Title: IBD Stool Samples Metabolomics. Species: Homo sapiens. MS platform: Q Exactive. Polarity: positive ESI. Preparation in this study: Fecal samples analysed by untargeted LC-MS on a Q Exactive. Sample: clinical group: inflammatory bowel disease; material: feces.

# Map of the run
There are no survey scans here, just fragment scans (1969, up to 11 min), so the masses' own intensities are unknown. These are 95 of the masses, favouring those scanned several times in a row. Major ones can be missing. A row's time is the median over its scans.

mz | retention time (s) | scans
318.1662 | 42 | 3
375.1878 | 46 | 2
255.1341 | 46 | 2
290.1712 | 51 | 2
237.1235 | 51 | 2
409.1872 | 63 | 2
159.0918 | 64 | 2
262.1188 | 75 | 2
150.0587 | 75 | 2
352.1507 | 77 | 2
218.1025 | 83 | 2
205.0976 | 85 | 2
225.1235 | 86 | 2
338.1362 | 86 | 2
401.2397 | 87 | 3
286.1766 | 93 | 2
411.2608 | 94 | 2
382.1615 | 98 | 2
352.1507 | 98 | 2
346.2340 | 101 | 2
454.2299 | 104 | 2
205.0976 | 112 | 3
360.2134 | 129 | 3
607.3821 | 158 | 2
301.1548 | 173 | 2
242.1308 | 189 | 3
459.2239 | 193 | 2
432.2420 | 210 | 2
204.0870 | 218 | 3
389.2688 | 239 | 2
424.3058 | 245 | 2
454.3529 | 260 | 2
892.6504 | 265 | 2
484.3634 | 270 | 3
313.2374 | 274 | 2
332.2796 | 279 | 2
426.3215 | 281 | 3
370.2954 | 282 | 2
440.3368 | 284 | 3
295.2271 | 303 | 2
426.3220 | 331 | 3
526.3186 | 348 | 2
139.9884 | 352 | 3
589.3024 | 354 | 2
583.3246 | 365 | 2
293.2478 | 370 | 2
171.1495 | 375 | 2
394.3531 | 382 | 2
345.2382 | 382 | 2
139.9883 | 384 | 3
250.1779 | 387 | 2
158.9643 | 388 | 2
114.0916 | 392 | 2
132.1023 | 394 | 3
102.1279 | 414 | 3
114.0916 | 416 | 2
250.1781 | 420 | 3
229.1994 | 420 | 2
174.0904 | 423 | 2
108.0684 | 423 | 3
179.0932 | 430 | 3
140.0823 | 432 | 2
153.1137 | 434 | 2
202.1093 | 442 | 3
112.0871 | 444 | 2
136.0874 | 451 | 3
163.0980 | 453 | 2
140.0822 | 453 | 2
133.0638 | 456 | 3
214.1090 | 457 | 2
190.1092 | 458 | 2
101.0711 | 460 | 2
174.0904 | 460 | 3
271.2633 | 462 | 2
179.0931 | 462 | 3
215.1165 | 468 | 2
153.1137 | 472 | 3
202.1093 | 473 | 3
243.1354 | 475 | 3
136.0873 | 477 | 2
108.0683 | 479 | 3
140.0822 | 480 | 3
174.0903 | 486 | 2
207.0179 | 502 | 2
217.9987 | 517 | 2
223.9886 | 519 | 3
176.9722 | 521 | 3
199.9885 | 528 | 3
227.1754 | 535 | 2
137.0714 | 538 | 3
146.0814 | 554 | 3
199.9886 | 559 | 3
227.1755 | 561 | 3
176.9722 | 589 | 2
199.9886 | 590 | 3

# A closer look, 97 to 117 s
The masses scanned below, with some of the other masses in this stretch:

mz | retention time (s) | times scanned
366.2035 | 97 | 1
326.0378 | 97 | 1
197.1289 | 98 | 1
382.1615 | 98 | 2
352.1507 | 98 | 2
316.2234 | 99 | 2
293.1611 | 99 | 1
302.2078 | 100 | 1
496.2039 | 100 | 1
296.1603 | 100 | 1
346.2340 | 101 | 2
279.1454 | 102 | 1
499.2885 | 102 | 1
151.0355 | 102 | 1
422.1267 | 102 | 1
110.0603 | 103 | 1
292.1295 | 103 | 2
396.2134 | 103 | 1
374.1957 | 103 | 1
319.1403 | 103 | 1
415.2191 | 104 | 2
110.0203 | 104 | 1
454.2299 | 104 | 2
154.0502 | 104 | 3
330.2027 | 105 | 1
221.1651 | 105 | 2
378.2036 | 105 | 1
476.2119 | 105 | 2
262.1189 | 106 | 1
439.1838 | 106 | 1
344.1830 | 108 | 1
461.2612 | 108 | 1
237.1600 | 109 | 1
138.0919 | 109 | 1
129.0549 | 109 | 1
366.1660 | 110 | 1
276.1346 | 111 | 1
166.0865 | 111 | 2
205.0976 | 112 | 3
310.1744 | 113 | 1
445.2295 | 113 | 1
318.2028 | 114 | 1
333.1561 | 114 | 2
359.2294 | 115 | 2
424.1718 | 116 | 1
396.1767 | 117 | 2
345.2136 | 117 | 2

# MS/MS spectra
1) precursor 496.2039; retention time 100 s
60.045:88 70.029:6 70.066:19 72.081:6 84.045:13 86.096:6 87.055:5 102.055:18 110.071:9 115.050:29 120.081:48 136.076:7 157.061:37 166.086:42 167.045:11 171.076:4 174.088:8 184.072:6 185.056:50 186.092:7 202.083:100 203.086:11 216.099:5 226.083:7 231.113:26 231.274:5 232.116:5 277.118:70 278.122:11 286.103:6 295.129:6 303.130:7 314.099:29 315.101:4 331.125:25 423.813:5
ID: Likely formula C21H29N5O9 ([M+H]+, ion C21H30N5O9+). Confidence 0.78.
Possible structures for C21H29N5O9 [M+H]+ (probability): NC(=O)CC(NC(=O)C(N)CO)C(=O)NC(CCC(=O)O)C(=O)NC(Cc1ccccc1)C(=O)O (in silico) 0.09; NC(=O)CC(N)C(=O)NC(CO)C(=O)NC(CCC(=O)O)C(=O)NC(Cc1ccccc1)C(=O)O (in silico) 0.04; something else 0.87
Peaks: 60.045 = C2H6NO+; 70.029 = C3H4NO+; 70.066 = C4H8N+; 72.081 = C4H10N+; 84.045 = C4H6NO+; 86.096 = C5H12N+; 87.055 = C3H7N2O+; 102.055 = C4H8NO2+; 110.071 = C5H8N3+; 115.050 = C4H7N2O2+; 120.081 = C8H10N+; 136.076 = C8H10NO+; 157.061 = C6H9N2O3+; 166.086 = C9H12NO2+; 167.045 = C7H7N2O3+; 171.076 = C7H11N2O3+; 174.088 = C6H12N3O3+; 185.056 = C7H9N2O4+; 186.092 = C12H12NO+; 202.083 = C7H12N3O4+; 216.099 = C8H14N3O4+; 226.083 = C9H12N3O4+; 231.113 = C13H15N2O2+; 277.118 = C14H17N2O4+; 286.103 = C11H16N3O6+; 295.129 = C14H19N2O5+; 303.130 = C11H19N4O6+ loss of C10H11NO3; 314.099 = C12H16N3O7+ loss of C9H14N2O2; 331.125 = C12H19N4O7+ loss of C9H11NO2

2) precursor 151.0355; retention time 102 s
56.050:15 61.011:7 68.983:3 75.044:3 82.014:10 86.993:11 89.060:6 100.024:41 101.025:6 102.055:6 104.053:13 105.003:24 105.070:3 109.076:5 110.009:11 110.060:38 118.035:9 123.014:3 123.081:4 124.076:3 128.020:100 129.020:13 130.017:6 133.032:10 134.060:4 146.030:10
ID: Likely magnesium adduct ion: MgC5H7N2O2+. A better scan would help confirm this. Confidence 0.77.

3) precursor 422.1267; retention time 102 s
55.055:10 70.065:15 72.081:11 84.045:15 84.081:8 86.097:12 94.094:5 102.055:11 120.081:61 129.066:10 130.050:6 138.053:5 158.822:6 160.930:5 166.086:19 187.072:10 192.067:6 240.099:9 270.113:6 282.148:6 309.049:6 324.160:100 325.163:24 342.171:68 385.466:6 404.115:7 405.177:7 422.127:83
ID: Mass differences fit SO3 to 342.171. Fragments with one fitting formula: 130.050 C5H8NO3+, 129.066 C5H9N2O2+, 120.081 C8H10N+, 102.055 C4H8NO2+, 86.097 C5H12N+, 84.081 C5H10N+, 84.045 C4H6NO+, 72.081 C4H10N+, 70.065 C4H8N+, 55.055 C4H7+.

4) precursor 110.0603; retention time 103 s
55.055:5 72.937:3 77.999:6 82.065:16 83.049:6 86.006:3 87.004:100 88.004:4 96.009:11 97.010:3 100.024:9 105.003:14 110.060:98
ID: Best ion formula, uncertain: C6H8NO+. A better scan would help confirm this. Some main peaks are unassigned, so the spectrum may be mixed.

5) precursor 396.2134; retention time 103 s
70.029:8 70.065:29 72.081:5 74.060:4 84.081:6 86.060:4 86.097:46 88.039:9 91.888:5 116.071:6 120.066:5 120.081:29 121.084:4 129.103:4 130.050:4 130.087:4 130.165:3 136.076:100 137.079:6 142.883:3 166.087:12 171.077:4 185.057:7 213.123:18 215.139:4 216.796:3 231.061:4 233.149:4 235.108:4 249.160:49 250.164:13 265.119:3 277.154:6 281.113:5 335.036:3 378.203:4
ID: Tentatively Tyr-Leu-Thr, CC(C)CC(NC(=O)C(N)Cc1ccc(O)cc1)C(=O)NC(C(=O)O)C(C)O or a related isomer (C19H29N3O6, [M+H]+). Confidence 0.52.
Peaks: 70.029 = C3H4NO+; 70.065 = C4H8N+; 72.081 = C4H10N+; 84.081 = C5H10N+; 86.097 = C5H12N+; 88.039 = C3H6NO2+; 116.071 = C5H10NO2+; 120.066 = C4H10NO3+; 120.081 = C8H10N+; 130.050 = C5H8NO3+; 136.076 = C8H10NO+; 166.087 = C9H12NO2+; 171.077 = C7H11N2O3+; 185.057 = C7H9N2O4+; 213.123 = C10H17N2O3+ loss of C9H13NO3; 231.061 = C8H11N2O6+ loss of C11H19N; 235.108 = C12H15N2O3+ loss of C7H15NO3; 249.160 = C14H21N2O2+ loss of C5H9NO4; 277.154 = C15H21N2O3+ loss of C4H9NO3; 281.113 = C13H17N2O5+ loss of C6H13NO

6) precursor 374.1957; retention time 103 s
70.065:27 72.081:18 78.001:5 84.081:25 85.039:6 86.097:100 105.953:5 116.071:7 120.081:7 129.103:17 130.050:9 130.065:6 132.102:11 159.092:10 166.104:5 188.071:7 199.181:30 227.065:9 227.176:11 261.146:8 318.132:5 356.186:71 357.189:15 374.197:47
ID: Mass differences fit H2O to 356.186. Fragments with one fitting formula: 159.092 C10H11N2+, 132.102 C6H14NO2+, 130.065 C9H8N+, 130.050 C5H8NO3+, 129.103 C6H13N2O+, 120.081 C8H10N+, 116.071 C5H10NO2+, 86.097 C5H12N+, 84.081 C5H10N+, 72.081 C4H10N+, 70.065 C4H8N+.

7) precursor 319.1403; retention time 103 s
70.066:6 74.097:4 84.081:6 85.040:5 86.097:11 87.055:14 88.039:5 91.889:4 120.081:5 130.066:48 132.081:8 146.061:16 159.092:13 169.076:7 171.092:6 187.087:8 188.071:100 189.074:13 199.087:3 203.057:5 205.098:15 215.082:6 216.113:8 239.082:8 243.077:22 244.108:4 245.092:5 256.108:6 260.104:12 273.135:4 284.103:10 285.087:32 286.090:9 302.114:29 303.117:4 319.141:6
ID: Likely Asn-Trp, NC(=O)CC(N)C(=O)NC(Cc1c[nH]c2ccccc12)C(=O)O or a close isomer (C15H18N4O4, [M+H]+). Confidence 0.73. Class: Carboxylic acids and derivatives.
Peaks: 70.066 = C4H8N+; 84.081 = C5H10N+; 85.040 = C3H5N2O+; 86.097 = C5H12N+; 87.055 = C3H7N2O+; 88.039 = C3H6NO2+; 120.081 = C8H10N+ loss of C7H9N3O4; 130.066 = C9H8N+ loss of C6H11N3O4; 132.081 = C9H10N+ loss of C6H9N3O4; 146.061 = C9H8NO+ loss of C6H11N3O3; 159.092 = C10H11N2+ loss of C5H8N2O4; 169.076 = C11H9N2+ loss of C4H10N2O4; 171.092 = C11H11N2+ loss of C4H8N2O4; 187.087 = C11H11N2O+ loss of C4H8N2O3; 188.071 = C11H10NO2+ loss of C4H9N3O2; 203.057 = C9H7N4O2+ loss of C6H12O2; 205.098 = C11H13N2O2+ loss of C4H6N2O2; 215.082 = C12H11N2O2+ loss of C3H8N2O2; 216.113 = C12H14N3O+ loss of C3H5NO3; 239.082 = C14H11N2O2+; 243.077 = C13H11N2O3+ loss of C2H8N2O; 245.092 = C13H13N2O3+ loss of C2H6N2O; 256.108 = C14H14N3O2+ loss of CH5NO2; 260.104 = C13H14N3O3+ loss of C2H5NO; 284.103 = C15H14N3O3+ loss of H2O + NH3; 302.114 = C15H16N3O4+ loss of NH3; 319.141 = C15H19N4O4+ precursor

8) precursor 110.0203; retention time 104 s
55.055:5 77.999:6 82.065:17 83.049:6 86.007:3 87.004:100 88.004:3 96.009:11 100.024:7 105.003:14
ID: Likely inorganic or metal-containing ion. Confidence 0.91.

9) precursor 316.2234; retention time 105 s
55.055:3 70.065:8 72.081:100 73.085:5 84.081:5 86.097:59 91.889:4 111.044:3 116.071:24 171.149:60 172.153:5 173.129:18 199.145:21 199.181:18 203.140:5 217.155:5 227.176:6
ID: Tentatively CC(C)C(N)C(=O)NC(C(=O)NC(C(=O)O)C(C)C)C(C)C or a related isomer (C15H29N3O4, [M+H]+). Confidence 0.70. Class: Polypeptides.
Peaks: 70.065 = C4H8N+; 72.081 = C4H10N+; 84.081 = C5H10N+; 86.097 = C5H12N+; 116.071 = C5H10NO2+; 171.149 = C9H19N2O+ loss of C6H11NO3; 173.129 = C8H17N2O2+ loss of C7H13NO2; 199.145 = C10H19N2O2+ loss of C5H11NO2; 199.181 = C11H23N2O+ loss of C4H7NO3; 203.140 = C9H19N2O3+ loss of C6H11NO; 217.155 = C10H21N2O3+ loss of C5H9NO; 227.176 = C12H23N2O2+ loss of C3H7NO2

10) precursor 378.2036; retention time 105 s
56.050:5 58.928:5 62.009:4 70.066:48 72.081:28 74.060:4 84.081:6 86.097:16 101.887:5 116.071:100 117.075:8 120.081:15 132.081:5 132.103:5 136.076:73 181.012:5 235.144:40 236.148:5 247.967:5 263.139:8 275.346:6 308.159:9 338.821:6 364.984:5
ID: Comes out with scan 5, and the two masses fit one molecule, C19H29N3O6, as [M+H]+ there and [M+H-H2O]+ here. That would make the ion C19H28N3O5+.
Possible structures for C19H27N3O5 [M+H]+ (probability): Val-Tyr-Pro, CC(C)C(N)C(=O)NC(Cc1ccc(O)cc1)C(=O)N1CCCC1C(=O)O 0.27; Tyr-Val-Pro, CC(C)C(NC(=O)C(N)Cc1ccc(O)cc1)C(=O)N1CCCC1C(=O)O 0.20; something else 0.53
Peaks: 56.050 = C3H6N+; 70.066 = C4H8N+; 72.081 = C4H10N+; 74.060 = C3H8NO+; 84.081 = C5H10N+; 86.097 = C5H12N+; 116.071 = C5H10NO2+; 120.081 = C8H10N+; 132.081 = C9H10N+; 132.103 = C6H14NO2+; 136.076 = C8H10NO+; 235.144 = C13H19N2O2+ loss of C6H9NO3; 263.139 = C14H19N2O3+ loss of C5H9NO2

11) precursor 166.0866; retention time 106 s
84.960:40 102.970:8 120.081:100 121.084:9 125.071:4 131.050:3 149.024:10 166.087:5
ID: [M+H]+ of C9H11NO2, probably Phenylalanine, NC(Cc1ccccc1)C(=O)O. Confidence 0.88. Class: Carboxylic acids and derivatives.
Possible structures for C9H11NO2 [M+H]+ (probability): Phenylalanine, NC(Cc1ccccc1)C(=O)O 0.88; something else 0.12
Peaks: 120.081 = C8H10N+ phenylalanine immonium; 166.087 = C9H12NO2+ precursor

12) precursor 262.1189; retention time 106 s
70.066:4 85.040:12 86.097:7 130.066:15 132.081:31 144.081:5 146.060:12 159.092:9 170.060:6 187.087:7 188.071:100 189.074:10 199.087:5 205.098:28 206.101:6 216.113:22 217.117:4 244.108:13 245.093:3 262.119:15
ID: Tentatively Glycyl-tryptophan, NCC(=O)NC(Cc1c[nH]c2ccccc12)C(=O)O or a related isomer (C13H15N3O3, [M+H]+). Confidence 0.67. Class: Carboxylic acids and derivatives.
Peaks: 85.040 = C3H5N2O+ loss of C10H11NO2; 86.097 = C5H12N+ loss of C8H4N2O3; 130.066 = C9H8N+ loss of C4H8N2O3; 132.081 = C9H10N+ loss of C4H6N2O3; 144.081 = C10H10N+ loss of C3H6N2O3; 146.060 = C9H8NO+ loss of C4H8N2O2; 159.092 = C10H11N2+ loss of C3H5NO3; 170.060 = C11H8NO+ loss of C2H8N2O2; 187.087 = C11H11N2O+ loss of C2H5NO2; 188.071 = C11H10NO2+ loss of C2H6N2O; 199.087 = C12H11N2O+ loss of CH5NO2; 205.098 = C11H13N2O2+ loss of C2H3NO; 216.113 = C12H14N3O+ loss of CH2O2; 244.108 = C13H14N3O2+ loss of H2O; 262.119 = C13H16N3O3+ precursor

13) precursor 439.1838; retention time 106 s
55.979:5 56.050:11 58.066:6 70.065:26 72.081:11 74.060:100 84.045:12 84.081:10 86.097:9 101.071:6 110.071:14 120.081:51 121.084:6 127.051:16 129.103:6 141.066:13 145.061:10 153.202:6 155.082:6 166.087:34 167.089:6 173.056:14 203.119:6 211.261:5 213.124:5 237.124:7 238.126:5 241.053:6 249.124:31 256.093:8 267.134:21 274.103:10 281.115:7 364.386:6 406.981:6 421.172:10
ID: Fragments with one fitting formula: 173.056 C6H9N2O4+, 166.087 C9H12NO2+, 155.082 C7H11N2O2+, 145.061 C5H9N2O3+, 141.066 C6H9N2O2+, 129.103 C6H13N2O+, 127.051 C5H7N2O2+, 120.081 C8H10N+, 110.071 C5H8N3+, 101.071 C4H9N2O+, 86.097 C5H12N+, 84.081 C5H10N+, 84.045 C4H6NO+, 74.060 C3H8NO+, 72.081 C4H10N+, 70.065 C4H8N+, 58.066 C3H8N+, 56.050 C3H6N+. Tentative formulas, best first: C19H27N4O8+ 0.18.

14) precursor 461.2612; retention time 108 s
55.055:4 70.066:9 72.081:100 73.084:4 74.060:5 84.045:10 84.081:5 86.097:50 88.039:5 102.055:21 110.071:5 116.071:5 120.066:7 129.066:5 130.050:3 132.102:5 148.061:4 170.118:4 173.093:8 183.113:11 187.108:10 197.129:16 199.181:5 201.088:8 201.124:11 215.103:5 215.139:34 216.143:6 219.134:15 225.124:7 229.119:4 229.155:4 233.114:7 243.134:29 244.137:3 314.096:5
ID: Likely formula C20H36N4O8 ([M+H]+, ion C20H37N4O8+). Confidence 0.89.
Peaks: 55.055 = C4H7+; 70.066 = C4H8N+; 72.081 = C4H10N+; 74.060 = C3H8NO+; 84.045 = C4H6NO+; 84.081 = C5H10N+; 86.097 = C5H12N+; 88.039 = C3H6NO2+; 102.055 = C4H8NO2+; 110.071 = C5H8N3+; 116.071 = C5H10NO2+; 120.066 = C4H10NO3+; 129.066 = C5H9N2O2+; 132.102 = C6H14NO2+; 148.061 = C5H10NO4+; 170.118 = C9H16NO2+; 173.093 = C7H13N2O3+; 183.113 = C9H15N2O2+; 187.108 = C8H15N2O3+; 197.129 = C10H17N2O2+; 199.181 = C11H23N2O+; 201.088 = C8H13N2O4+; 201.124 = C9H17N2O3+; 215.103 = C9H15N2O4+; 215.139 = C10H19N2O3+; 219.134 = C9H19N2O4+; 225.124 = C11H17N2O3+; 229.119 = C10H17N2O4+; 233.114 = C9H17N2O5+; 243.134 = C11H19N2O4+

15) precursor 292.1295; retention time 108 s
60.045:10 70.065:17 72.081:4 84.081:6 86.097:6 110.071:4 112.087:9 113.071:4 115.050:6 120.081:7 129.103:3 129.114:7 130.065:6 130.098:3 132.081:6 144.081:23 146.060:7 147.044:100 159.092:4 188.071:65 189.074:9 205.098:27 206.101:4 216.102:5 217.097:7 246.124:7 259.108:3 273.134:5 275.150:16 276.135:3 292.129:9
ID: Likely NC(CO)C(=O)NC(Cc1c[nH]c2ccccc12)C(=O)O or a close isomer (C14H17N3O4, [M+H]+). Confidence 0.73. Class: Carboxylic acids and derivatives.
Peaks: 60.045 = C2H6NO+; 70.065 = C4H8N+; 84.081 = C5H10N+; 86.097 = C5H12N+; 112.087 = C5H10N3+ loss of C9H8O4; 113.071 = C5H9N2O+ loss of C9H9NO3; 115.050 = C4H7N2O2+ loss of C10H11NO2; 120.081 = C8H10N+ loss of C6H8N2O4; 130.065 = C9H8N+ loss of C5H10N2O4; 132.081 = C9H10N+ loss of C5H8N2O4; 144.081 = C10H10N+ loss of C4H8N2O4; 146.060 = C9H8NO+ loss of C5H10N2O3; 147.044 = C9H7O2+ loss of C5H11N3O2; 188.071 = C11H10NO2+ loss of C3H8N2O2; 205.098 = C11H13N2O2+ loss of C3H5NO2; 216.102 = C13H14NO2+ loss of CH4N2O2; 217.097 = C12H13N2O2+ loss of C2H5NO2; 246.124 = C13H16N3O2+ loss of CH2O2; 292.129 = C14H18N3O4+ precursor

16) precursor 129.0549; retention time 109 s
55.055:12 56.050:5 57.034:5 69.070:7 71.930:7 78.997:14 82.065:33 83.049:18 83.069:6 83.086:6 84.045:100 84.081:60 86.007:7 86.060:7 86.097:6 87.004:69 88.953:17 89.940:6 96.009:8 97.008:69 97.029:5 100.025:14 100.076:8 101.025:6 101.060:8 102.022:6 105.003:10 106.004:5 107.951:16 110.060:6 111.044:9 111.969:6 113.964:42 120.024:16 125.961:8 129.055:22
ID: Mass differences fit CH2O2 to 83.049, C2H2O3 to 55.055. Fragments with one fitting formula: 111.044 C6H7O2+, 101.060 C5H9O2+, 84.045 C4H6NO+, 83.049 C5H7O+, 69.070 C5H9+, 57.034 C3H5O+, 55.055 C4H7+.

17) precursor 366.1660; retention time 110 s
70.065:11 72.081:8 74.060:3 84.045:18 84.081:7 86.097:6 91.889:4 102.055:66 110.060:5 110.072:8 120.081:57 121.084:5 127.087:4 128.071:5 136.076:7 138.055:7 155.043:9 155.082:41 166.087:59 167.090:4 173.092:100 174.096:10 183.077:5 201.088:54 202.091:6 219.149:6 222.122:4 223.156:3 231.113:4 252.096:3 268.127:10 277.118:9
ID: Tentatively Glu-Ala-Phe, CC(NC(=O)C(N)CCC(=O)O)C(=O)NC(Cc1ccccc1)C(=O)O or a related isomer (C17H23N3O6, [M+H]+). Confidence 0.53.
Possible structures for C17H23N3O6 [M+H]+ (probability): Glu-Ala-Phe, CC(NC(=O)C(N)CCC(=O)O)C(=O)NC(Cc1ccccc1)C(=O)O 0.19; Ala-Glu-Phe, CC(N)C(=O)NC(CCC(=O)O)C(=O)NC(Cc1ccccc1)C(=O)O 0.09; something else 0.72
Peaks: 70.065 = C4H8N+; 72.081 = C4H10N+; 84.045 = C4H6NO+; 84.081 = C5H10N+; 86.097 = C5H12N+; 102.055 = C4H8NO2+; 110.060 = C6H8NO+; 110.072 = C5H8N3+; 120.081 = C8H10N+; 127.087 = C6H11N2O+; 128.071 = C6H10NO2+; 136.076 = C8H10NO+; 138.055 = C7H8NO2+; 155.082 = C7H11N2O2+; 166.087 = C9H12NO2+; 173.092 = C7H13N2O3+ loss of C10H11NO3; 183.077 = C8H11N2O3+ loss of C9H13NO3; 201.088 = C8H13N2O4+ loss of C9H11NO2; 219.149 = C13H19N2O+ loss of C4H5NO5; 231.113 = C13H15N2O2+ loss of C4H9NO4; 277.118 = C14H17N2O4+ loss of C3H7NO2

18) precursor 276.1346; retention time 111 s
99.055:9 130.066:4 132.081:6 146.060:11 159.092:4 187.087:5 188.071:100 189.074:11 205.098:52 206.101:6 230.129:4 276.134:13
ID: Likely Alanyl-tryptophan, CC(N)C(=O)NC(Cc1c[nH]c2ccccc12)C(=O)O or a close isomer (C14H17N3O3, [M+H]+). Confidence 0.74. Class: Carboxylic acids and derivatives.
Peaks: 99.055 = C4H7N2O+ loss of C10H11NO2; 130.066 = C9H8N+ loss of C5H10N2O3; 132.081 = C9H10N+ loss of C5H8N2O3; 146.060 = C9H8NO+ loss of C5H10N2O2; 159.092 = C10H11N2+ loss of C4H7NO3; 187.087 = C11H11N2O+ loss of C3H7NO2; 188.071 = C11H10NO2+ loss of C3H8N2O; 205.098 = C11H13N2O2+ loss of C3H5NO; 230.129 = C13H16N3O+ loss of CH2O2; 276.134 = C14H18N3O3+ precursor

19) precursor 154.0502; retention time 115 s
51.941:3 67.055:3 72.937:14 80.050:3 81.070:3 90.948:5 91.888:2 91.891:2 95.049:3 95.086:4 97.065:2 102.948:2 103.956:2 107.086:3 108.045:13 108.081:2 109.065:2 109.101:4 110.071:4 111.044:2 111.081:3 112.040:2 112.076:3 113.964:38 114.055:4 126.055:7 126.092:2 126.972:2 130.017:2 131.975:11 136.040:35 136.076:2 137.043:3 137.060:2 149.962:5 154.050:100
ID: Likely formula C7H7NO3 ([M+H]+, ion C7H8NO3+).

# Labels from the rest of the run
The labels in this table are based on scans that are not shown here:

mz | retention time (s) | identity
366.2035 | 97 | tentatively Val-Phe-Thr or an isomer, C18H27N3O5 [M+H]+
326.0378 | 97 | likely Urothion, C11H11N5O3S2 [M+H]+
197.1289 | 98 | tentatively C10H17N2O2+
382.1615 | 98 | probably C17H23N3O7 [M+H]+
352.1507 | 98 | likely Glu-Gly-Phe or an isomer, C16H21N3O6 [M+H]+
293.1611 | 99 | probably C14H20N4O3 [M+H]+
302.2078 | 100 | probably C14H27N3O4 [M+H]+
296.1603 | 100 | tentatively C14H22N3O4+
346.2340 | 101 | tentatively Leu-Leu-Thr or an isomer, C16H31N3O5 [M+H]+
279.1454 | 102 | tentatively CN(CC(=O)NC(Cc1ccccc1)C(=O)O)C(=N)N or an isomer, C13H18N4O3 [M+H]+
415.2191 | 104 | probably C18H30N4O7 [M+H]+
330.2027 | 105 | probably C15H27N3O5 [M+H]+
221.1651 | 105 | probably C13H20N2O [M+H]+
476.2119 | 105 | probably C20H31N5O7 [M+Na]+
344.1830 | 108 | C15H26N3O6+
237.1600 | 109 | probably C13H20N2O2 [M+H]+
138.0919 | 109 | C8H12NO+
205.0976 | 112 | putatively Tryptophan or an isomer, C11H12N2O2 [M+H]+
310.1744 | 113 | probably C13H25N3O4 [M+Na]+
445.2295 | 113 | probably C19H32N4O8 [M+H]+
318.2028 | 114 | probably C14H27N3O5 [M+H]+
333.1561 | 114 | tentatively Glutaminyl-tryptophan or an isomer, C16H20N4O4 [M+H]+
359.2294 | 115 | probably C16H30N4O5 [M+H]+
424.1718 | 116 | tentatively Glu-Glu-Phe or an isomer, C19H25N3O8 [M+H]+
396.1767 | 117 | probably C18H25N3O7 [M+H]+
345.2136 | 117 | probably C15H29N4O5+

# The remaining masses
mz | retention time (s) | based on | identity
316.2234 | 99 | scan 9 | tentatively CC(C)C(N)C(=O)NC(C(=O)NC(C(=O)O)C(C)C)C(C)C or an isomer, C15H29N3O4 [M+H]+
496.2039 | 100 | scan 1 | probably C21H29N5O9 [M+H]+
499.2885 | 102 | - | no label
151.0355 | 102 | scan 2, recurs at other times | probably a magnesium adduct ion (perhaps background, or a peak's tail)
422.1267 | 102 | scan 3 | no label
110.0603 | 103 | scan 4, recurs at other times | tentatively C6H8NO+ (the spectrum may be mixed) (perhaps background, or a peak's tail)
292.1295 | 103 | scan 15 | likely NC(CO)C(=O)NC(Cc1c[nH]c2ccccc12)C(=O)O or an isomer, C14H17N3O4 [M+H]+
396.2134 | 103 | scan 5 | tentatively Tyr-Leu-Thr or an isomer, C19H29N3O6 [M+H]+
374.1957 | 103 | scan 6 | no label
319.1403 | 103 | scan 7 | likely Asn-Trp or an isomer, C15H18N4O4 [M+H]+
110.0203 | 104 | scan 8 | probably an inorganic or metal-containing ion
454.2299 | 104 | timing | probably [M+H]+ of the molecule that gives 476.2119 (C20H31N5O7)
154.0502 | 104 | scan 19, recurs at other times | probably C7H7NO3 [M+H]+ (perhaps background, or a peak's tail)
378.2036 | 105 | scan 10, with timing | probably [M+H-H2O]+ of the molecule that gives 396.2134 (tentatively Tyr-Leu-Thr or an isomer)
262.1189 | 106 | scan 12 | tentatively Glycyl-tryptophan or an isomer, C13H15N3O3 [M+H]+
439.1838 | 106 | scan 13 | no label
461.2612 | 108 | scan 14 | probably C20H36N4O8 [M+H]+
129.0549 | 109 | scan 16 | no label
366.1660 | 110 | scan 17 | tentatively Glu-Ala-Phe or an isomer, C17H23N3O6 [M+H]+
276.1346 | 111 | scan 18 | likely Alanyl-tryptophan or an isomer, C14H17N3O3 [M+H]+
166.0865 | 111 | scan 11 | likely Phenylalanine, C9H11NO2 [M+H]+

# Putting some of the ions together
- At 103 s, 2 masses probably come from one molecule, tentatively Tyr-Leu-Thr or an isomer (C19H29N3O6): 396.2134 [M+H]+ and 378.2036 [M+H-H2O]+.
- At 105 s, 2 masses probably come from one molecule, C20H31N5O7: 476.2119 [M+Na]+ and 454.2299 [M+H]+.